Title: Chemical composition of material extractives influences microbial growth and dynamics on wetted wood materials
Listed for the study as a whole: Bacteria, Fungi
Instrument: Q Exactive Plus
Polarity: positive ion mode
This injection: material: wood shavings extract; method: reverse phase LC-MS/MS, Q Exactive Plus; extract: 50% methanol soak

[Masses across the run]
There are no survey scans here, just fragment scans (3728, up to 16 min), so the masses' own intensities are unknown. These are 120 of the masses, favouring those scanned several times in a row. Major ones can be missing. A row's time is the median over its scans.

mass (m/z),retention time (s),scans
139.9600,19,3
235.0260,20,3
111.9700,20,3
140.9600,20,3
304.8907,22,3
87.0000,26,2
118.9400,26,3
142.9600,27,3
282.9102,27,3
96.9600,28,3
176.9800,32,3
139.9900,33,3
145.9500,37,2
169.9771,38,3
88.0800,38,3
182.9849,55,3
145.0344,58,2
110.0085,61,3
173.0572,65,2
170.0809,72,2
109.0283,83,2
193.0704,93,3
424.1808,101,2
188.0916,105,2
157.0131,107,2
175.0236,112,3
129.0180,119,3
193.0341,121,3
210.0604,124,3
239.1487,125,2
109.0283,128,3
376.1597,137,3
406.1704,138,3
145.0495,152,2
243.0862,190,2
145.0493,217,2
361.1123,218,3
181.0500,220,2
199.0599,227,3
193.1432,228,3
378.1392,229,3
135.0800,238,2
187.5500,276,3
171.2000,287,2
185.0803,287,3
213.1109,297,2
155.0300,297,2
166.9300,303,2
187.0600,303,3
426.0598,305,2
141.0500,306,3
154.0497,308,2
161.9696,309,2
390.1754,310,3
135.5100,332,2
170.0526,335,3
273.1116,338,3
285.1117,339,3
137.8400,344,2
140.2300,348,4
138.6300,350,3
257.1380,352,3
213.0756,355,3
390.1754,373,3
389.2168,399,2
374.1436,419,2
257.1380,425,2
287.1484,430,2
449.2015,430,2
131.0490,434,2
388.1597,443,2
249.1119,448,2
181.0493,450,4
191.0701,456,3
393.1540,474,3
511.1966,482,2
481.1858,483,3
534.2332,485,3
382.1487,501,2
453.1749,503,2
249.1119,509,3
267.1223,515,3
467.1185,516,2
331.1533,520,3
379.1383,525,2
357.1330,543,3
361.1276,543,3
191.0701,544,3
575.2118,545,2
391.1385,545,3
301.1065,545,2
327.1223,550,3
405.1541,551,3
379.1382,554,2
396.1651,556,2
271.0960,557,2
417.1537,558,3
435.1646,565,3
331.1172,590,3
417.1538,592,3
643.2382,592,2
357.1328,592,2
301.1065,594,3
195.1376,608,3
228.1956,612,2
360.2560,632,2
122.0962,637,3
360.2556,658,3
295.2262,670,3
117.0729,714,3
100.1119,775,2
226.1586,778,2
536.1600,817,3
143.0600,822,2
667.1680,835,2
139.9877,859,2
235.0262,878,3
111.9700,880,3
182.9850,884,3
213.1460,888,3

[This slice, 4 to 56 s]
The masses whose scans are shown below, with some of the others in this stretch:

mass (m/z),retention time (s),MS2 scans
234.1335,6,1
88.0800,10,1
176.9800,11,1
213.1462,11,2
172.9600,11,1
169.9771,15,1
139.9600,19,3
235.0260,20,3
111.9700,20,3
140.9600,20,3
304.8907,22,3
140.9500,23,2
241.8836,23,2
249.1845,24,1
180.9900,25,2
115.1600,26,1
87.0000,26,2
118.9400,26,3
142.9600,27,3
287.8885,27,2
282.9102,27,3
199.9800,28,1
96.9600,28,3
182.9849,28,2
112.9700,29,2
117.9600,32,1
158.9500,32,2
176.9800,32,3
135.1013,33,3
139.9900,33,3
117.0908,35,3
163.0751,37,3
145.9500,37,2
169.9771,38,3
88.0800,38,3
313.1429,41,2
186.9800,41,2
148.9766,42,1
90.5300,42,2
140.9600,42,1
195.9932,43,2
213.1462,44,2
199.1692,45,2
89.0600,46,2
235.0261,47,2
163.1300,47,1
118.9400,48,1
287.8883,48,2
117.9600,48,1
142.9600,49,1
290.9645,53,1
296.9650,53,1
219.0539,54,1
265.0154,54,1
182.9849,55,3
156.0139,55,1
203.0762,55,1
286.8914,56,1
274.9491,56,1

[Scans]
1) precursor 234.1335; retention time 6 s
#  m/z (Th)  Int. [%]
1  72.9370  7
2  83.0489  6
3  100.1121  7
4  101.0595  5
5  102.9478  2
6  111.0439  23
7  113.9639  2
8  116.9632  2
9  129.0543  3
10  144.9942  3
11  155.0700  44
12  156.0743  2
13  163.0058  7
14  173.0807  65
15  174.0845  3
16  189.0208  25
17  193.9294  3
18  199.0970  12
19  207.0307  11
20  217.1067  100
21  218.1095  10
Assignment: The ion is C10H20NO5+.
Annotated peaks: 83.0489 = C5H7O+ | 101.0595 = C5H9O2+ | 111.0439 = C6H7O2+ | 155.0700 = C8H11O3+ | 173.0807 = C8H13O4+ | 199.0970 = C10H15O4+ | 217.1067 = C10H17O5+

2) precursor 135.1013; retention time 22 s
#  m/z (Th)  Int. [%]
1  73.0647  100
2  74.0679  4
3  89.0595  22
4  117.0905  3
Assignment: The ion is C6H15O3+. Class: Organooxygen compounds.
Annotated peaks: 73.0647 = C4H9O+ | 89.0595 = C4H9O2+

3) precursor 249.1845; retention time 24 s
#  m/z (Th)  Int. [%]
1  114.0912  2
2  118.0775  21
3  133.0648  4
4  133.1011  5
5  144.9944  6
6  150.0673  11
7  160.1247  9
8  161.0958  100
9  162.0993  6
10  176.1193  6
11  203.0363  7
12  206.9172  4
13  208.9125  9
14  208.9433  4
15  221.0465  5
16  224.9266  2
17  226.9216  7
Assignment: C16H25O2+; most likely C16H24O2 as [M+H]+. No structure assigned. Class: Organooxygen compounds.
Annotated peaks: 118.0775 = C9H10+• | 133.0648 = C9H9O+ | 133.1011 = C10H13+ | 150.0673 = C9H10O2+• | 161.0958 = C11H13O+

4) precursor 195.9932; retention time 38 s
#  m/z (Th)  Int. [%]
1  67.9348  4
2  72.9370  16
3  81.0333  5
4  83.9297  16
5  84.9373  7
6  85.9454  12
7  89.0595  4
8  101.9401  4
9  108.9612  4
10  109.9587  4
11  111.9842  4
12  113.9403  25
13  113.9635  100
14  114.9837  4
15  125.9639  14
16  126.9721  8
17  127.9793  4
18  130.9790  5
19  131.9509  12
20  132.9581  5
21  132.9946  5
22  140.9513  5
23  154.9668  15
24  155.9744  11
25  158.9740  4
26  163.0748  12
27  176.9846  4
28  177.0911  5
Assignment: Likely inorganic or metal-containing ion.

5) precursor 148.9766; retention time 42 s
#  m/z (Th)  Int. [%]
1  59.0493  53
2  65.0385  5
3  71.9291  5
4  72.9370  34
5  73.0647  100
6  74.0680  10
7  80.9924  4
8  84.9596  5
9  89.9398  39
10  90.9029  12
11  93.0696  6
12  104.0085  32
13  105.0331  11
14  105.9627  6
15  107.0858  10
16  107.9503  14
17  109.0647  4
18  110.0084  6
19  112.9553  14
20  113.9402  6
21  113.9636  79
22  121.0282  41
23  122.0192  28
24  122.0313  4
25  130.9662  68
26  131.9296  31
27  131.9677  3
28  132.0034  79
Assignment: Mass differences fit H2O to 130.9662, 2 H2O to 112.9553. No formula scored well. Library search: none.

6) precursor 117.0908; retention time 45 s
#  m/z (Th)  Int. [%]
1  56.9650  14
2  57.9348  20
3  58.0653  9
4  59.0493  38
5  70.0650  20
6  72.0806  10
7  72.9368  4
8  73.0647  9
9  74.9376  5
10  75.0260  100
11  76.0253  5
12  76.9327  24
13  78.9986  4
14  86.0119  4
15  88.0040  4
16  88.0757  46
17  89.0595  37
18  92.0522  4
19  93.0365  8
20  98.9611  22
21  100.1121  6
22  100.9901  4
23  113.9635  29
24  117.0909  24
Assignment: Mass differences fit C2H4 to 89.0595. Low-mass fragments fit 89.0595 C4H9O2+, 88.0757 C4H10NO+, 72.0806 C4H10N+, 70.0650 C4H8N+, 59.0493 C3H7O+, 58.0653 C3H8N+. No formula scored well. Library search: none.

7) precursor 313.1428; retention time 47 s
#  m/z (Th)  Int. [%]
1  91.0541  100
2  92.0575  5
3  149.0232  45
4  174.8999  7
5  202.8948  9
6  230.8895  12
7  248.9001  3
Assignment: [M+H]+ of C19H20O4: Benzyl butyl phthalate, CCCCOC(=O)c1ccccc1C(=O)OCc1ccccc1, or an isomer much like it. Class: Benzene and substituted derivatives.
Annotated peaks: 91.0541 = C7H7+ | 149.0232 = C8H5O3+
Structure candidates for C19H20O4 [M+H]+, most likely first: Benzyl butyl phthalate, CCCCOC(=O)c1ccccc1C(=O)OCc1ccccc1, p=0.47 | something else, p=0.53

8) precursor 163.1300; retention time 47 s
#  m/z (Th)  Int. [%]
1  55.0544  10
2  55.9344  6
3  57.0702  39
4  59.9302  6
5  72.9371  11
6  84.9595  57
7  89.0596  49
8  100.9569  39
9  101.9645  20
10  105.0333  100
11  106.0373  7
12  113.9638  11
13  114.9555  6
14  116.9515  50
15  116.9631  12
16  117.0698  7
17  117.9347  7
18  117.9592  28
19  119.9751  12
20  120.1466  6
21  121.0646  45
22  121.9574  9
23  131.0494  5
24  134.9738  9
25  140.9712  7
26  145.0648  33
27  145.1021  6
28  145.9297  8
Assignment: Low-mass fragments fit 89.0596 C4H9O2+. No formula scored well. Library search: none.

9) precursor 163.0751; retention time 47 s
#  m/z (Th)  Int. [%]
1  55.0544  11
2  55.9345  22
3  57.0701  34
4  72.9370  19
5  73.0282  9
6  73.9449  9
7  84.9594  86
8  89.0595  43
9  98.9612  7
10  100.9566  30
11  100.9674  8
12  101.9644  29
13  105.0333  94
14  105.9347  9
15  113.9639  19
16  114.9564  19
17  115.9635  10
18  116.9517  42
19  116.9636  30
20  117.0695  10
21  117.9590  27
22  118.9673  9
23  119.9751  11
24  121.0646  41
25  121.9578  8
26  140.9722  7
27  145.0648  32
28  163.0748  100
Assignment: C10H11O2+; most likely C10H10O2 as [M+H]+. No structure assigned.

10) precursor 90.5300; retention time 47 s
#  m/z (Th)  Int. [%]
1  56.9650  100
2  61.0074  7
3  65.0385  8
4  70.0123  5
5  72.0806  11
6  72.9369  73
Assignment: No formula scored well. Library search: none.

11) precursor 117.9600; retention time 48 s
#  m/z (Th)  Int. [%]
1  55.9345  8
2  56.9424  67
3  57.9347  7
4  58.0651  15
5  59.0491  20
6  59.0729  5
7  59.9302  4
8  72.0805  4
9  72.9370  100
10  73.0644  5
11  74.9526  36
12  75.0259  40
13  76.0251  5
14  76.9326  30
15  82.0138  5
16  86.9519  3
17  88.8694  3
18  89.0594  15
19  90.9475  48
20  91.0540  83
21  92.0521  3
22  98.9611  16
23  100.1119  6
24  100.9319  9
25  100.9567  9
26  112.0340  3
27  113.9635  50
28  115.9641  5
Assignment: No formula scored well. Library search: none.

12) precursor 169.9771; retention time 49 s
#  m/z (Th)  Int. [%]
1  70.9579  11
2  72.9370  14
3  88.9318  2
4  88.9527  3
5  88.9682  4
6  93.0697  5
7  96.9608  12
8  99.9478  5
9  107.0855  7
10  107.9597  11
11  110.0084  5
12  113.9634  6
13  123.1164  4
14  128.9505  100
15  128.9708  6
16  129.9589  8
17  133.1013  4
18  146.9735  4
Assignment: Reads as iron adduct ion (FeC4H6N2O2+).

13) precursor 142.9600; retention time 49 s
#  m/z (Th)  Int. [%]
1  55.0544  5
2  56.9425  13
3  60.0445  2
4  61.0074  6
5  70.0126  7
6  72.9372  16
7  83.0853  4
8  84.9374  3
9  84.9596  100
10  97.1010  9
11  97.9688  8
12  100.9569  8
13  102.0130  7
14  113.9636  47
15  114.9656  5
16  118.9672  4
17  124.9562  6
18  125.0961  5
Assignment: No formula scored well. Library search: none.

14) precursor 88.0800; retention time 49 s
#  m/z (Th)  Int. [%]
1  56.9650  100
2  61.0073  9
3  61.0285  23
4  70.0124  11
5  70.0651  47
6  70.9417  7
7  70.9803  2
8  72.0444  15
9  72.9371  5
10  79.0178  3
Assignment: No formula scored well. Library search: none.

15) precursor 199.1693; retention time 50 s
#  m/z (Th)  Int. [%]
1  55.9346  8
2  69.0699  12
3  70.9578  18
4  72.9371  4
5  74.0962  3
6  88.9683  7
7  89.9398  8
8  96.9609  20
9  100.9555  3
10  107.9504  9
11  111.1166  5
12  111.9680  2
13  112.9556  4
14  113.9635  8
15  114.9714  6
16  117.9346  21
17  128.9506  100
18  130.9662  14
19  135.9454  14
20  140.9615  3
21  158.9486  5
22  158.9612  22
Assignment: Best ion formula, uncertain: C12H23O2+. Some main peaks are unassigned, so the spectrum may be mixed.

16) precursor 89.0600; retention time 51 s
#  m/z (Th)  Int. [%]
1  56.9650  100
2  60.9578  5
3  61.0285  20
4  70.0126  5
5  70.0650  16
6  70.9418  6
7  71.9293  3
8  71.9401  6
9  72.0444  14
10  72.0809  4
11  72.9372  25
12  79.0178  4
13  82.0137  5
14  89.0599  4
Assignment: Mass differences fit C2H4 to 61.0285. Low-mass fragments fit 61.0285 C2H5O2+. No formula scored well. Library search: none.

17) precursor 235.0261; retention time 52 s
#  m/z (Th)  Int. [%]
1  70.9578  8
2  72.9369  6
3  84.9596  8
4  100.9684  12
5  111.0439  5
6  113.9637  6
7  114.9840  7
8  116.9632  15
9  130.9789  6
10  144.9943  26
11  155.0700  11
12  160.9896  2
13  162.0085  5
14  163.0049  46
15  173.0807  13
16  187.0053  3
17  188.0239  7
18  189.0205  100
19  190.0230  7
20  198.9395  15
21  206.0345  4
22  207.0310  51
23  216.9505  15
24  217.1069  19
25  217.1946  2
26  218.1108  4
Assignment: Likely metal adduct ion.

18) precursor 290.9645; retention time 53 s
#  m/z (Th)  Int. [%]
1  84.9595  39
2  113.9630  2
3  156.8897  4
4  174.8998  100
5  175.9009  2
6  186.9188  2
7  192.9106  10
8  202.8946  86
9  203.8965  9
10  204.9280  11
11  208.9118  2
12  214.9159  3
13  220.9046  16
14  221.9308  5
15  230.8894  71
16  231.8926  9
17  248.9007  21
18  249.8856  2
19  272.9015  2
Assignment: Likely inorganic or metal-containing ion.

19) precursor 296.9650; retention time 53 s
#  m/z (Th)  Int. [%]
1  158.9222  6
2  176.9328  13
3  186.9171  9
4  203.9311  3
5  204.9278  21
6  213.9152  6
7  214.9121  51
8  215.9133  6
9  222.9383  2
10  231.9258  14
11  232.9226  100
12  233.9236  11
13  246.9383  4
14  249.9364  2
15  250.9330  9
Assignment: Likely inorganic or metal-containing ion.

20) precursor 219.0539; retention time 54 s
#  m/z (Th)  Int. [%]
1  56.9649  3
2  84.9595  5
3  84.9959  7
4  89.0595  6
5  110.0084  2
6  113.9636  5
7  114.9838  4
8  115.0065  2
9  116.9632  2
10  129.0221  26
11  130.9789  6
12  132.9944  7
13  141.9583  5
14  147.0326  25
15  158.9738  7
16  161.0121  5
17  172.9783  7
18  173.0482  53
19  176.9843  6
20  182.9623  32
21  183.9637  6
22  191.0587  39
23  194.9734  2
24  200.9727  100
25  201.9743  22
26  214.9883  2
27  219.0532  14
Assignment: Reads as calcium adduct ion (CaC8H14NO2Na+).

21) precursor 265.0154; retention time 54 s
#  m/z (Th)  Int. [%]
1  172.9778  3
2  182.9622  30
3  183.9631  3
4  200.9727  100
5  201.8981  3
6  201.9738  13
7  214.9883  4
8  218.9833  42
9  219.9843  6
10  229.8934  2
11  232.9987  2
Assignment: Likely inorganic or metal-containing ion.

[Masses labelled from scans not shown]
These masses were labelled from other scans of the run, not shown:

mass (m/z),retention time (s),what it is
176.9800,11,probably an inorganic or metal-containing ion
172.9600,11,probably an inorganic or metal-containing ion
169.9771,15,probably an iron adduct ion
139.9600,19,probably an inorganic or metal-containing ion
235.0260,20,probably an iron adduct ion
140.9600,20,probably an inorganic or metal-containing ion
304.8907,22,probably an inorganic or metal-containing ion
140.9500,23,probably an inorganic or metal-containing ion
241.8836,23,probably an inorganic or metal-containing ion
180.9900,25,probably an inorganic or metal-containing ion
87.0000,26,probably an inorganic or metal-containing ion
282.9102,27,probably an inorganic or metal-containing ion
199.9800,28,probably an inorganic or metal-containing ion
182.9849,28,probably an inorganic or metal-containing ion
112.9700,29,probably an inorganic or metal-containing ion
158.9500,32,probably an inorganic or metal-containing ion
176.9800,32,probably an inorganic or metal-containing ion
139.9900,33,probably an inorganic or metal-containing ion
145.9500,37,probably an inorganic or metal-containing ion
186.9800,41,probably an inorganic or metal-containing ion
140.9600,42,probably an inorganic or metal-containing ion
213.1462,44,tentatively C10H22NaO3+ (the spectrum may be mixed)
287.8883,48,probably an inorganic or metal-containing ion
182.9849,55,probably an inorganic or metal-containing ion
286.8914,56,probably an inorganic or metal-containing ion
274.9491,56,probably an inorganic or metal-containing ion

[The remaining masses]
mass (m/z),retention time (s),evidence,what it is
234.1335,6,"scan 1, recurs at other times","C10H20NO5+ (perhaps background, or a peak's tail)"
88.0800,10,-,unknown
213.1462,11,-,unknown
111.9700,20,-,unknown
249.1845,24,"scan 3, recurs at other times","probably C16H24O2 [M+H]+ (perhaps background, or a peak's tail)"
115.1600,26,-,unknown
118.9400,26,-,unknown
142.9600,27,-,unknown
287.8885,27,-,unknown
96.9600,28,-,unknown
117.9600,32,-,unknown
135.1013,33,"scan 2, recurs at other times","C6H15O3+ (perhaps background, or a peak's tail)"
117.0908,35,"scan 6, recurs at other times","unknown (perhaps background, or a peak's tail)"
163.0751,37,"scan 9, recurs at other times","probably C10H10O2 [M+H]+ (perhaps background, or a peak's tail)"
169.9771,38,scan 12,probably an iron adduct ion
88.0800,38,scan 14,unknown
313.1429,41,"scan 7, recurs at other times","Benzyl butyl phthalate or an isomer, C19H20O4 [M+H]+, usually a lab contaminant (perhaps background, or a peak's tail)"
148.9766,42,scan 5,unknown
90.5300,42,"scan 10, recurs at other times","unknown (perhaps background, or a peak's tail)"
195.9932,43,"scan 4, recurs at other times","probably an inorganic or metal-containing ion (perhaps background, or a peak's tail)"
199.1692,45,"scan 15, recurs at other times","tentatively C12H23O2+ (the spectrum may be mixed) (perhaps background, or a peak's tail)"
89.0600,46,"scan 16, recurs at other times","unknown (perhaps background, or a peak's tail)"
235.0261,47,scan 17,probably a metal adduct ion
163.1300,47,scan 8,unknown
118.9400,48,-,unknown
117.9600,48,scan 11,unknown
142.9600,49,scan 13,unknown
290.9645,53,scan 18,probably an inorganic or metal-containing ion
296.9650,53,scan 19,probably an inorganic or metal-containing ion
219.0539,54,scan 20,probably a calcium adduct ion
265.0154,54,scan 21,probably an inorganic or metal-containing ion
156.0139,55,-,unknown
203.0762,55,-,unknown